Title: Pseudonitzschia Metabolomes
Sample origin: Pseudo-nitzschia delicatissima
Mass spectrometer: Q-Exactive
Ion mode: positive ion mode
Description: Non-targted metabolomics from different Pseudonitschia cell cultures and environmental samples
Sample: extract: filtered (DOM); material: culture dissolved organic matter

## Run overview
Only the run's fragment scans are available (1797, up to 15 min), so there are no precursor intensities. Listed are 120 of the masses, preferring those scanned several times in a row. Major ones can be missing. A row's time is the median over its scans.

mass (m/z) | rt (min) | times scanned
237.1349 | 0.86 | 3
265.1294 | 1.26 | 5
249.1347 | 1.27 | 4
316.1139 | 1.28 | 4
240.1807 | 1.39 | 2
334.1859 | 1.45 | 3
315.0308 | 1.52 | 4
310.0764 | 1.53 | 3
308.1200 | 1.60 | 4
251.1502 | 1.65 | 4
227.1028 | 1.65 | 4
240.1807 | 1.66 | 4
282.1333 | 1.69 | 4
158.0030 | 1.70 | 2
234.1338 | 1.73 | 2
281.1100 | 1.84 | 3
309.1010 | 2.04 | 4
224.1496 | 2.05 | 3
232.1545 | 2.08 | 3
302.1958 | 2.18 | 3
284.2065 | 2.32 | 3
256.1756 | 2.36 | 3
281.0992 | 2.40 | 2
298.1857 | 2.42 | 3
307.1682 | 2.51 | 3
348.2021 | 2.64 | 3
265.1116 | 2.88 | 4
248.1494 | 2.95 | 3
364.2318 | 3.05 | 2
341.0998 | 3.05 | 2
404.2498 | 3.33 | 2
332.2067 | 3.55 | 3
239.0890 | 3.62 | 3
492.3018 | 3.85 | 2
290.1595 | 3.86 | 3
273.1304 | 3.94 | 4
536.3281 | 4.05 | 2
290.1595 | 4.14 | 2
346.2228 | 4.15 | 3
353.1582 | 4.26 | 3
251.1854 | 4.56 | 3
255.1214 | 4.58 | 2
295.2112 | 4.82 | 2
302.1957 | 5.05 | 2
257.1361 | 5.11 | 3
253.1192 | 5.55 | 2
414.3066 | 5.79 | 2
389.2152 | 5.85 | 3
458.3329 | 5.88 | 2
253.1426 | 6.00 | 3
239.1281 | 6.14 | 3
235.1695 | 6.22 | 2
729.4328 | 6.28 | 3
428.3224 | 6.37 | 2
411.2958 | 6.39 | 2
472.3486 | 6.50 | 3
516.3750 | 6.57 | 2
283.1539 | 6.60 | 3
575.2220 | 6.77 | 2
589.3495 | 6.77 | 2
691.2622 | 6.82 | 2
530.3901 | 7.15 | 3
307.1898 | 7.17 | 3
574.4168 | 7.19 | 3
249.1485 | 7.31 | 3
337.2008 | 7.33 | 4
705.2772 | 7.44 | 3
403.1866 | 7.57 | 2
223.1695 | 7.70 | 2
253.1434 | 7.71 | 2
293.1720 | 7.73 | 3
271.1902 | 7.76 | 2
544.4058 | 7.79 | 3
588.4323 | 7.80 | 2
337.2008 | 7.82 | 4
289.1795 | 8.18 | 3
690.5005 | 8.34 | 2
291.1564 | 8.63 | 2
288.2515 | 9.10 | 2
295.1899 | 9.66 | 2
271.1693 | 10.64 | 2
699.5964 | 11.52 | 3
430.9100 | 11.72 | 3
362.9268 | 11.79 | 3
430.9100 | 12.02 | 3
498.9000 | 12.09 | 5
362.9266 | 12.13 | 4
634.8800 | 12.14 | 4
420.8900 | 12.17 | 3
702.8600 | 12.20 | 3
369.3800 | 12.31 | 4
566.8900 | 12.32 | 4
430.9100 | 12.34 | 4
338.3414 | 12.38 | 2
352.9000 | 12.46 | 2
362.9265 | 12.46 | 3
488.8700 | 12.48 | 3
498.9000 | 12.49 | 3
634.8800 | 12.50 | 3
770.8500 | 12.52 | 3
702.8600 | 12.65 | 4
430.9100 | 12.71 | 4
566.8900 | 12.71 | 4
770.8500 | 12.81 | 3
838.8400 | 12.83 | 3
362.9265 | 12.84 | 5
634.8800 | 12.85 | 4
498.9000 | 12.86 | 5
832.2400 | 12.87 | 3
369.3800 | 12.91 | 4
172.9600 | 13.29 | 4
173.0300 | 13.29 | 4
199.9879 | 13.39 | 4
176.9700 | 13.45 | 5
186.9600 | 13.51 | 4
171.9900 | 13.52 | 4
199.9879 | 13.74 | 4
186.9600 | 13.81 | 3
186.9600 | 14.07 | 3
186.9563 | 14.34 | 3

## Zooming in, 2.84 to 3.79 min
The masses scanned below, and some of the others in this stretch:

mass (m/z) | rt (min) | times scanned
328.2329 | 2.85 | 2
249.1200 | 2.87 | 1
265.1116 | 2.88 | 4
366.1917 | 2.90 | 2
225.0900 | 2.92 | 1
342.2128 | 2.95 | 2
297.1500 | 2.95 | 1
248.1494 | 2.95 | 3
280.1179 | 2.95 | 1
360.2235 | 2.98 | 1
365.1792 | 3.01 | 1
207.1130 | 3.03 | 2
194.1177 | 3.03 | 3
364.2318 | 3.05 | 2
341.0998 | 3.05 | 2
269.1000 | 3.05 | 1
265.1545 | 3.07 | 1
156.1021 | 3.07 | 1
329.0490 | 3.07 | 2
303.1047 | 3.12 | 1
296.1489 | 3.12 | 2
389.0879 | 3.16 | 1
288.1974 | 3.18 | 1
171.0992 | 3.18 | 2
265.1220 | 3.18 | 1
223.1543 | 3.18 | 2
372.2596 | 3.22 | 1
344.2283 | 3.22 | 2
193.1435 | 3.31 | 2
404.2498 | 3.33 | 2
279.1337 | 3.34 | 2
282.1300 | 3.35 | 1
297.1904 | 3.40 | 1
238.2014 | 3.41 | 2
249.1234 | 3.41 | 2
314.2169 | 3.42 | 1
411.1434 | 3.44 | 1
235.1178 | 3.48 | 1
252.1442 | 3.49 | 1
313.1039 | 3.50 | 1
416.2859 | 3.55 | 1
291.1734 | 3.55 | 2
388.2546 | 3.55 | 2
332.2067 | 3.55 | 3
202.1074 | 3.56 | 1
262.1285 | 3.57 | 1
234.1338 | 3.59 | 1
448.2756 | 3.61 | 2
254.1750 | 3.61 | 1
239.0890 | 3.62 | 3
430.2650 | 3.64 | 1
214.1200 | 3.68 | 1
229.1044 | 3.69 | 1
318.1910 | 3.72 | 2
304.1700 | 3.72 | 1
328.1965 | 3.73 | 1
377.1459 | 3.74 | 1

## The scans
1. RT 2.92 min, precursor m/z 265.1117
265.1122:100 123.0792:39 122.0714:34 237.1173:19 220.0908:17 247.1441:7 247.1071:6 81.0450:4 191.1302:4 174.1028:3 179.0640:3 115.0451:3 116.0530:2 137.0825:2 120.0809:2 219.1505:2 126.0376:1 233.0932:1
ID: The ion is C12H17N4OS+.
Peak assignments:
  265.1122 = C12H17N4OS+ (precursor)
  237.1173 = C11H17N4S+
  220.0908 = C11H14N3S+
  191.1302 = C10H15N4+
  179.0640 = C9H11N2S+
  174.1028 = C10H12N3+
  137.0825 = C6H9N4+
  123.0792 = C6H9N3+•
  122.0714 = C6H8N3+
  120.0809 = C8H10N+
  116.0530 = C5H10NS+
  81.0450 = C4H5N2+

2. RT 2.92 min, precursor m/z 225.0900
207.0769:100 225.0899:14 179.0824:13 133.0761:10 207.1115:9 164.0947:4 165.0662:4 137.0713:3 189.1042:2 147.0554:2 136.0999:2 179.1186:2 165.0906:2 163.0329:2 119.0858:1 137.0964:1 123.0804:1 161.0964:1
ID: Likely formula C10H12N2O4 ([M+H]+, ion C10H13N2O4+).
Peak assignments:
  225.0899 = C10H13N2O4+ (precursor)
  207.0769 = C10H11N2O3+
  179.0824 = C9H11N2O2+
  133.0761 = C8H9N2+

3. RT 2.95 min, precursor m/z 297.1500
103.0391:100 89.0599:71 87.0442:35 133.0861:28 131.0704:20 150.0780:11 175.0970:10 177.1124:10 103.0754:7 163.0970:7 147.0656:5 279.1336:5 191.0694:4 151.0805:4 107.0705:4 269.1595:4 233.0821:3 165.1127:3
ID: Likely magnesium adduct ion: MgC10H24N3O4Na+.

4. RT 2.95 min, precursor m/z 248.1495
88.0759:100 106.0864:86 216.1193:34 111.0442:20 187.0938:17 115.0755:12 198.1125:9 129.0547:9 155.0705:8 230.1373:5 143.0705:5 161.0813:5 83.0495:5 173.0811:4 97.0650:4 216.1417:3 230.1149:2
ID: Likely formula C11H21NO5 ([M+H]+, ion C11H22NO5+).
Candidates for C11H21NO5 [M+H]+, with the chance of each:
  0.08 7-[bis(2-hydroxyethyl)amino]-7-oxoheptanoic acid, O=C(O)CCCCCC(=O)N(CCO)CCO
  0.06 O=C(O)CCCCCC(=O)OCCNCCO (in silico)
  0.86 other
Peak assignments:
  198.1125 = C10H16NO3+
  173.0811 = C8H13O4+
  161.0813 = C7H13O4+
  155.0705 = C8H11O3+
  143.0705 = C7H11O3+
  129.0547 = C6H9O3+
  115.0755 = C6H11O2+
  111.0442 = C6H7O2+
  106.0864 = C4H12NO2+
  88.0759 = C4H10NO+
  83.0495 = C5H7O+

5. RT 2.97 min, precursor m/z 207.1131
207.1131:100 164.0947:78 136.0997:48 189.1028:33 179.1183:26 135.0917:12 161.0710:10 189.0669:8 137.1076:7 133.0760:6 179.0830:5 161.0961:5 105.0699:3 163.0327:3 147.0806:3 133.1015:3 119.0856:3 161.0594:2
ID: Likely formula C11H14N2O2 ([M+H]+, ion C11H15N2O2+).
Peak assignments:
  207.1131 = C11H15N2O2+ (precursor)
  189.1028 = C11H13N2O+
  179.1183 = C10H15N2O+
  164.0947 = C9H12N2O+•
  161.0710 = C9H9N2O+
  137.1076 = C8H13N2+
  136.0997 = C8H12N2+•
  135.0917 = C8H11N2+
  133.0760 = C8H9N2+
  105.0699 = C8H9+

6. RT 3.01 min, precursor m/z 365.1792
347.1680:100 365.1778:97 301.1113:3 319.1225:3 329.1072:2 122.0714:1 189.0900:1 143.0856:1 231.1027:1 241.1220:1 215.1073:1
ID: Ranked ion formulas (unconfirmed): C20H29O4S+ 0.11. Losses from the precursor: H2O to 347.1680.

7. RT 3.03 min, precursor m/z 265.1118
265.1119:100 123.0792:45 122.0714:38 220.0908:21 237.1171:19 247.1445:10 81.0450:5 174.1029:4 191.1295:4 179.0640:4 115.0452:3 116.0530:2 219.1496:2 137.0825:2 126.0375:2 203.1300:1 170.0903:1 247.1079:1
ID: The ion is C12H17N4OS+.
Peak assignments:
  265.1119 = C12H17N4OS+ (precursor)
  237.1171 = C11H17N4S+
  220.0908 = C11H14N3S+
  191.1295 = C10H15N4+
  179.0640 = C9H11N2S+
  174.1029 = C10H12N3+
  137.0825 = C6H9N4+
  126.0375 = C6H8NS+
  123.0792 = C6H9N3+•
  122.0714 = C6H8N3+
  116.0530 = C5H10NS+
  81.0450 = C4H5N2+

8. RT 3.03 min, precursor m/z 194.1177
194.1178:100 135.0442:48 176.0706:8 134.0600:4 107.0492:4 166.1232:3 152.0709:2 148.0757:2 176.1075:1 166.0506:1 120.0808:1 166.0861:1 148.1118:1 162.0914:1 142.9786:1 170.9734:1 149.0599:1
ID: The ion is C11H16NO2+.
Peak assignments:
  194.1178 = C11H16NO2+ (precursor)
  166.1232 = C10H16NO+
  152.0709 = C8H10NO2+
  148.0757 = C9H10NO+
  135.0442 = C8H7O2+
  134.0600 = C8H8NO+
  107.0492 = C7H7O+

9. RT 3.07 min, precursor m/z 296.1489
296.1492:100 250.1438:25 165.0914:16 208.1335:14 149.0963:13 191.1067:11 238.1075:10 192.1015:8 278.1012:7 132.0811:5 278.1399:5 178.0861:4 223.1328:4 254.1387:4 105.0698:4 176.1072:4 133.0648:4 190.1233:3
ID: Likely formula C15H21NO5 ([M+H]+, ion C15H22NO5+).
Peak assignments:
  296.1492 = C15H22NO5+ (precursor)
  278.1399 = C15H20NO4+
  254.1387 = C13H20NO4+
  250.1438 = C14H20NO3+
  238.1075 = C12H16NO4+
  223.1328 = C13H19O3+
  208.1335 = C12H18NO2+
  192.1015 = C11H14NO2+
  191.1067 = C12H15O2+
  190.1233 = C12H16NO+
  178.0861 = C10H12NO2+
  176.1072 = C11H14NO+
  165.0914 = C10H13O2+
  149.0963 = C10H13O+
  133.0648 = C9H9O+
  132.0811 = C9H10N+
  105.0698 = C8H9+

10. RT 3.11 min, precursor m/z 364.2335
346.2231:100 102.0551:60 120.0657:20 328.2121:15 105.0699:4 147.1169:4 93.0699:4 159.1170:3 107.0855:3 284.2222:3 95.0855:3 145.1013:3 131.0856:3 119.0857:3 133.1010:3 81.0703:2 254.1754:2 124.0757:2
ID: Ion formula probably C17H34NO7+.
Peak assignments:
  346.2231 = C17H32NO6+
  328.2121 = C17H30NO5+
  147.1169 = C11H15+
  120.0657 = C4H10NO3+
  105.0699 = C8H9+
  102.0551 = C4H8NO2+

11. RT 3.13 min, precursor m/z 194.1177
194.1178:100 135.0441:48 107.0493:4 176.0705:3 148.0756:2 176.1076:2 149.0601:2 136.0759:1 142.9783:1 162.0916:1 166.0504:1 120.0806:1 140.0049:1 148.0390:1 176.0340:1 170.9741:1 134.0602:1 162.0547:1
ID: The ion is C11H16NO2+.
Peak assignments:
  194.1178 = C11H16NO2+ (precursor)
  148.0756 = C9H10NO+
  135.0441 = C8H7O2+
  107.0493 = C7H7O+

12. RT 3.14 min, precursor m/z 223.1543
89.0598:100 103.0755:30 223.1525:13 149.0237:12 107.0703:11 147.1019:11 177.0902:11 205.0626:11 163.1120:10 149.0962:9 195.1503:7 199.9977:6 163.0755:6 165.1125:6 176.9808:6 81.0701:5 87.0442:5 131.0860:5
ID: Likely formula C10H22O5 ([M+H]+, ion C10H23O5+).
Candidates for C10H22O5 [M+H]+, with the chance of each:
  0.16 CC(O)COC(C)COCCOCCO (in silico)
  0.08 2-[2-[2-(2-hydroxyethoxy)ethoxy]propoxy]propan-1-ol, CC(CO)OCC(C)OCCOCCO
  0.03 CC(CO)OC(C)COCCOCCO (in silico)
  0.73 other
Peak assignments:
  223.1525 = C10H23O5+ (precursor)
  165.1125 = C7H17O4+
  147.1019 = C7H15O3+
  107.0703 = C4H11O3+
  103.0755 = C5H11O2+
  89.0598 = C4H9O2+
  87.0442 = C4H7O2+
  81.0701 = C6H9+

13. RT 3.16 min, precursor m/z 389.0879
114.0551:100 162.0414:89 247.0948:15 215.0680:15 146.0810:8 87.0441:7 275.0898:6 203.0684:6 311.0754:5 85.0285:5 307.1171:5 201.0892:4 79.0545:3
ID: Ranked ion formulas (unconfirmed): C12H17N6O7S+ 0.10. By mass alone: 162.0414 C6H4N5O+, 146.0810 C6H12NO3+, 114.0551 C5H8NO2+, 87.0441 C4H7O2+.

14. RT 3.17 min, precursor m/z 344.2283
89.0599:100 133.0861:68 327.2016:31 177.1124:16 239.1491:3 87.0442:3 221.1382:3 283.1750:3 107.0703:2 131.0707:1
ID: Best structure, with high confidence: heptaethylene glycol, OCCOCCOCCOCCOCCOCCOCCO (C14H30O8, [M+NH4]+). Likely class: Organooxygen compounds.
Candidates for C14H30O8 [M+NH4]+, with the chance of each:
  0.96 heptaethylene glycol, OCCOCCOCCOCCOCCOCCOCCO
  0.04 other
Peak assignments:
  327.2016 = C14H31O8+
  177.1124 = C8H17O4+ (piece *CCOCCOCCOCCO)
  133.0861 = C6H13O3+ (piece *CCOCCOCCO)
  89.0599 = C4H9O2+ (piece *CCOCCO)

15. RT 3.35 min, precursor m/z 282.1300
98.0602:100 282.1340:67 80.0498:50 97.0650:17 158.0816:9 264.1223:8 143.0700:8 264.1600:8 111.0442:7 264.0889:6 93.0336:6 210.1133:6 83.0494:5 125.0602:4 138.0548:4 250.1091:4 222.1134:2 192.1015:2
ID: Ranked ion formulas (unconfirmed): C9H20N3O7+ 0.86. Top candidate: [M+H]+ of C9H19N3O7. Assuming C9H20N3O7+: assigned ions: 158.0816 C7H12NO3+, 143.0700 C7H11O3+, 125.0602 C7H9O2+, 111.0442 C6H7O2+, 98.0602 C5H8NO+, 97.0650 C6H9O+, 93.0336 C6H5O+, 83.0494 C5H7O+, 80.0498 C5H6N+.

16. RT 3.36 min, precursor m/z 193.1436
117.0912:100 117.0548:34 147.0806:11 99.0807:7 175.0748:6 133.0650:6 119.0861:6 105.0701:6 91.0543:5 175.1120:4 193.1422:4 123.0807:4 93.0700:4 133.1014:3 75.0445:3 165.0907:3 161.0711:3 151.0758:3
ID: Likely formula C9H20O4 ([M+H]+, ion C9H21O4+).
Peak assignments:
  193.1422 = C9H21O4+ (precursor)
  117.0912 = C6H13O2+
  105.0701 = C8H9+
  99.0807 = C6H11O+
  91.0543 = C7H7+

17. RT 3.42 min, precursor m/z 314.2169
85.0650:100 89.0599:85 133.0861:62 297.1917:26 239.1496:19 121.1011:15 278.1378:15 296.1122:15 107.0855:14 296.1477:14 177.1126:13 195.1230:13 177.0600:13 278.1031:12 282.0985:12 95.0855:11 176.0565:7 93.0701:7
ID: Likely formula C13H28O7 ([M+NH4]+, ion C13H32NO7+). A better scan would help confirm this.
Peak assignments:
  297.1917 = C13H29O7+
  239.1496 = C10H23O6+
  195.1230 = C8H19O5+
  133.0861 = C6H13O3+
  121.1011 = C9H13+
  107.0855 = C8H11+
  95.0855 = C7H11+
  93.0701 = C7H9+
  89.0599 = C4H9O2+
  85.0650 = C5H9O+

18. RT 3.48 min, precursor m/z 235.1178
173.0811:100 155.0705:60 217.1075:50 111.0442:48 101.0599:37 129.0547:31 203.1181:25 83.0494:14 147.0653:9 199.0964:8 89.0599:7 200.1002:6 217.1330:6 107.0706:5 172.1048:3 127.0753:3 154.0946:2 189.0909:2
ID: Tentatively 6-[2-(2-hydroxyethoxy)ethoxy]-6-oxohexanoic acid, O=C(O)CCCCC(=O)OCCOCCO (C10H18O6, [M+H]+). Likely class: Hydroxy acids and derivatives.
Candidates for C10H18O6 [M+H]+, with the chance of each:
  0.53 6-[2-(2-hydroxyethoxy)ethoxy]-6-oxohexanoic acid, O=C(O)CCCCC(=O)OCCOCCO
  0.18 bis(2-hydroxyethyl) hexanedioate, O=C(CCCCC(=O)OCCO)OCCO
  0.29 other
Peak assignments:
  217.1075 = C10H17O5+
  199.0964 = C10H15O4+
  173.0811 = C8H13O4+
  155.0705 = C8H11O3+
  147.0653 = C6H11O4+
  129.0547 = C6H9O3+
  111.0442 = C6H7O2+
  107.0706 = C4H11O3+
  101.0599 = C5H9O2+
  89.0599 = C4H9O2+
  83.0494 = C5H7O+

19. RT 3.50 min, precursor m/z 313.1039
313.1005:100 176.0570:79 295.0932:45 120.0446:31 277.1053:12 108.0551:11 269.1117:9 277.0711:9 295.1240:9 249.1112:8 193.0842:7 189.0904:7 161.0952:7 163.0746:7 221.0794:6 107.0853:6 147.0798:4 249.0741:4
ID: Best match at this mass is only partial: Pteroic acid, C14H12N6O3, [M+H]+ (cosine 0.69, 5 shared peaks). Ranked ion formulas (unconfirmed): C14H13N6O3+ 0.10. Losses from the precursor: H2O to 295.0932. By mass alone: 108.0551 C5H6N3+, 107.0853 C8H11+.

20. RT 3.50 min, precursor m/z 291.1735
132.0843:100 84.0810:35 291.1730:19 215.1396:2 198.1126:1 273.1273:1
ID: Likely formula C13H26N2O3S ([M+H]+, ion C13H27N2O3S+). Likely class: Carboxylic acids and derivatives.
Peak assignments:
  291.1730 = C13H27N2O3S+ (precursor)
  132.0843 = C6H14NS+
  84.0810 = C5H10N+

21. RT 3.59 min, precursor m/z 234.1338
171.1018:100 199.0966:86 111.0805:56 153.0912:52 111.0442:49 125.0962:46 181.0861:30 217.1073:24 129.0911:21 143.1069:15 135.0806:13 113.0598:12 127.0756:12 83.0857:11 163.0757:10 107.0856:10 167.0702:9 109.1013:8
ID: Likely formula C10H16O5 ([M+NH4]+, ion C10H20NO5+).
Peak assignments:
  217.1073 = C10H17O5+
  199.0966 = C10H15O4+
  181.0861 = C10H13O3+
  171.1018 = C9H15O3+
  167.0702 = C9H11O3+
  163.0757 = C10H11O2+
  153.0912 = C9H13O2+
  143.1069 = C8H15O2+
  135.0806 = C9H11O+
  129.0911 = C7H13O2+
  127.0756 = C7H11O2+
  125.0962 = C8H13O+
  113.0598 = C6H9O2+
  111.0805 = C7H11O+
  111.0442 = C6H7O2+
  109.1013 = C8H13+
  107.0856 = C8H11+
  83.0857 = C6H11+

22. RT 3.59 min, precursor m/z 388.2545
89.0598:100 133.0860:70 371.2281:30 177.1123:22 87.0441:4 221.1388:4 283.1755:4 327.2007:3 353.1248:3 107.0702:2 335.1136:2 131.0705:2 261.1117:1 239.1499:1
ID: Best structure, with high confidence: Octaethylene glycol, OCCOCCOCCOCCOCCOCCOCCOCCO (C16H34O9, [M+NH4]+). Likely class: Organooxygen compounds.
Candidates for C16H34O9 [M+NH4]+, with the chance of each:
  0.91 Octaethylene glycol, OCCOCCOCCOCCOCCOCCOCCOCCO
  0.09 other
Peak assignments:
  371.2281 = C16H35O9+
  177.1123 = C8H17O4+ (piece *CCOCCOCCOCCO)
  133.0860 = C6H13O3+ (piece *CCOCCOCCO)
  89.0598 = C4H9O2+ (piece *CCOCCO)

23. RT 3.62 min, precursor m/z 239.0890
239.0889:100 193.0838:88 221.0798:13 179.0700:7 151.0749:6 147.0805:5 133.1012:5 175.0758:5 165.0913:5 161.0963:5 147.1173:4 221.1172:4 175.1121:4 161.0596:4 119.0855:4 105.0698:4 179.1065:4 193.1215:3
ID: Elutes with scan 21, and the two masses fit one molecule, C10H16O5, as [M+NH4]+ there and [M+Na]+ here. So this ion is probably C10H16NaO5+.
Peak assignments:
  239.0889 = C10H16NaO5+ (precursor)
  193.0838 = C9H14NaO3+
  179.0700 = C10H11O3+
  165.0913 = C10H13O2+
  161.0596 = C10H9O2+
  151.0749 = C9H11O2+
  147.0805 = C10H11O+
  119.0855 = C9H11+
  105.0698 = C8H9+

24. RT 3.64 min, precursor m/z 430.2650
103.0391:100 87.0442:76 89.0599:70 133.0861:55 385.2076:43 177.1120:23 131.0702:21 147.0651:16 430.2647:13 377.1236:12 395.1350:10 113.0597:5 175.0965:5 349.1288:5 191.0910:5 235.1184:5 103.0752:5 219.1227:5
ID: Likely formula C18H36O10 ([M+NH4]+, ion C18H40NO10+).
Candidates for C18H36O10 [M+NH4]+, with the chance of each:
  0.35 CCOC(=O)COCCOCCOCCOCCOCCOCCOCCO
  0.13 COC(=O)CCOCCOCCOCCOCCOCCOCCOCCO
  0.52 other
Peak assignments:
  430.2647 = C18H40NO10+ (precursor)
  385.2076 = C16H33O10+
  235.1184 = C10H19O6+
  219.1227 = C10H19O5+
  191.0910 = C8H15O5+
  177.1120 = C8H17O4+
  175.0965 = C8H15O4+
  147.0651 = C6H11O4+
  133.0861 = C6H13O3+
  131.0702 = C6H11O3+
  113.0597 = C6H9O2+
  103.0752 = C5H11O2+
  103.0391 = C4H7O3+
  89.0599 = C4H9O2+
  87.0442 = C4H7O2+

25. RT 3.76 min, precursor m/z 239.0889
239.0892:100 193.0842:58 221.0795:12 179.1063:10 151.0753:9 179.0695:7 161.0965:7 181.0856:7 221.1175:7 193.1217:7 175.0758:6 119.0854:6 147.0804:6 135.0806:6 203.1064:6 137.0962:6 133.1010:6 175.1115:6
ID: Comes out with scan 21, and together they fit one molecule, C10H16O5, as [M+NH4]+ there and [M+Na]+ here. The ion is then C10H16NaO5+.
Peak assignments:
  239.0892 = C10H16NaO5+ (precursor)
  221.0795 = C10H14NaO4+
  193.0842 = C9H14NaO3+
  181.0856 = C10H13O3+
  151.0753 = C9H11O2+
  147.0804 = C10H11O+
  137.0962 = C9H13O+
  135.0806 = C9H11O+
  119.0854 = C9H11+

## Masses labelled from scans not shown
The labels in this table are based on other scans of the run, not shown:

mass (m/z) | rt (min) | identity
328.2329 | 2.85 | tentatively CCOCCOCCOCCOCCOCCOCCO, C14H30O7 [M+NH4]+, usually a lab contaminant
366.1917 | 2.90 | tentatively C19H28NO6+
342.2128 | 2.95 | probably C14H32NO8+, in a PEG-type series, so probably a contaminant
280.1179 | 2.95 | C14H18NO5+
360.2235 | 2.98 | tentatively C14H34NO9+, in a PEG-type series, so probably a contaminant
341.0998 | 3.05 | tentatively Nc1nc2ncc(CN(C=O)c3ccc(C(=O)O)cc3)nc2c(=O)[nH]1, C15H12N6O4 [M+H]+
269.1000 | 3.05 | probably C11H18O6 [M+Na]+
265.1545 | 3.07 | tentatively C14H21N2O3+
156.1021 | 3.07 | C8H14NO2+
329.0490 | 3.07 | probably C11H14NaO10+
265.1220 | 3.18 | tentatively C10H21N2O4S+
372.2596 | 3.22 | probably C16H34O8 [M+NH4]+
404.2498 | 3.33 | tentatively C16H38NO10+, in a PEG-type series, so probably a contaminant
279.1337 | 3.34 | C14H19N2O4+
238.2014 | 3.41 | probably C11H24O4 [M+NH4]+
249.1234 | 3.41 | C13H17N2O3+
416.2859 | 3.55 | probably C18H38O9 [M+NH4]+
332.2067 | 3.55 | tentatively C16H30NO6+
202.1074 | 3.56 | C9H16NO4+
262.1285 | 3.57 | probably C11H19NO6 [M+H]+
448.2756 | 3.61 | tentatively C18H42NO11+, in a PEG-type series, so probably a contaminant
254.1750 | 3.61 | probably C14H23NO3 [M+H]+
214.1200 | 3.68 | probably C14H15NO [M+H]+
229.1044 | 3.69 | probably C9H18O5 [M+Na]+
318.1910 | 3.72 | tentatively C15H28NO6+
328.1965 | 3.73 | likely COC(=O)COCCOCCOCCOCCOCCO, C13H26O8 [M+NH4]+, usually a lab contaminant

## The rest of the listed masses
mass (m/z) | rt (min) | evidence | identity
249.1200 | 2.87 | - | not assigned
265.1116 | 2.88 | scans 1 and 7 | C12H17N4OS+
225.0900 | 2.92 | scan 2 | probably C10H12N2O4 [M+H]+
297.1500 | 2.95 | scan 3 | probably a magnesium adduct ion
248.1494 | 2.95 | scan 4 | probably C11H21NO5 [M+H]+
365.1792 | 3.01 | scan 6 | not assigned
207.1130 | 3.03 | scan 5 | probably C11H14N2O2 [M+H]+
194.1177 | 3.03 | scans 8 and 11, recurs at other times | C11H16NO2+ (perhaps background, or a peak's tail)
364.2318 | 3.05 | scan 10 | tentatively C17H34NO7+
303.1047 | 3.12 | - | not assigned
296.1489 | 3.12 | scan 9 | probably C15H21NO5 [M+H]+
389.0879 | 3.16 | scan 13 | not assigned
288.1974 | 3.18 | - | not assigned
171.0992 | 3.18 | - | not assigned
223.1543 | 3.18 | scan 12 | probably C10H22O5 [M+H]+
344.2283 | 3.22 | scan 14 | heptaethylene glycol, C14H30O8 [M+NH4]+, usually a lab contaminant
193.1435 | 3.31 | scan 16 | probably C9H20O4 [M+H]+
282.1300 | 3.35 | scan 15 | not assigned
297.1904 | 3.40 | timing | probably [M+H]+ of the molecule that gives 314.2169 (C13H28O7)
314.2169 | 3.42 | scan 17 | probably C13H28O7 [M+NH4]+
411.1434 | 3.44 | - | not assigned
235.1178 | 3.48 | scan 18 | tentatively 6-[2-(2-hydroxyethoxy)ethoxy]-6-oxohexanoic acid, C10H18O6 [M+H]+, usually a lab contaminant
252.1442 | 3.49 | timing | probably [M+NH4]+ of the molecule that gives 235.1178 (C10H18O6), usually a lab contaminant
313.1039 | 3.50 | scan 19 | not assigned
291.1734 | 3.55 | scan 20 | probably C13H26N2O3S [M+H]+
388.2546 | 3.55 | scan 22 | Octaethylene glycol, C16H34O9 [M+NH4]+, usually a lab contaminant
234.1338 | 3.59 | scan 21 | probably C10H16O5 [M+NH4]+
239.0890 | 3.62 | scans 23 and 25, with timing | probably [M+Na]+ of the molecule that gives 234.1338 (C10H16O5)
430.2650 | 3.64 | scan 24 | probably C18H36O10 [M+NH4]+, in a PEG-type series, so probably a contaminant
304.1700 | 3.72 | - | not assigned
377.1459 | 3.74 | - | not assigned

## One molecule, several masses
- At 3.42 min, 2 masses probably come from one molecule, C13H28O7: 314.2169 [M+NH4]+ and 297.1904 [M+H]+.
- At 3.48 min, 2 masses probably come from one molecule, tentatively 6-[2-(2-hydroxyethoxy)ethoxy]-6-oxohexanoic acid (C10H18O6), usually a lab contaminant: 235.1178 [M+H]+ and 252.1442 [M+NH4]+.
- At 3.59 min, 2 masses probably come from one molecule, C10H16O5: 234.1338 [M+NH4]+ and 239.0890 [M+Na]+.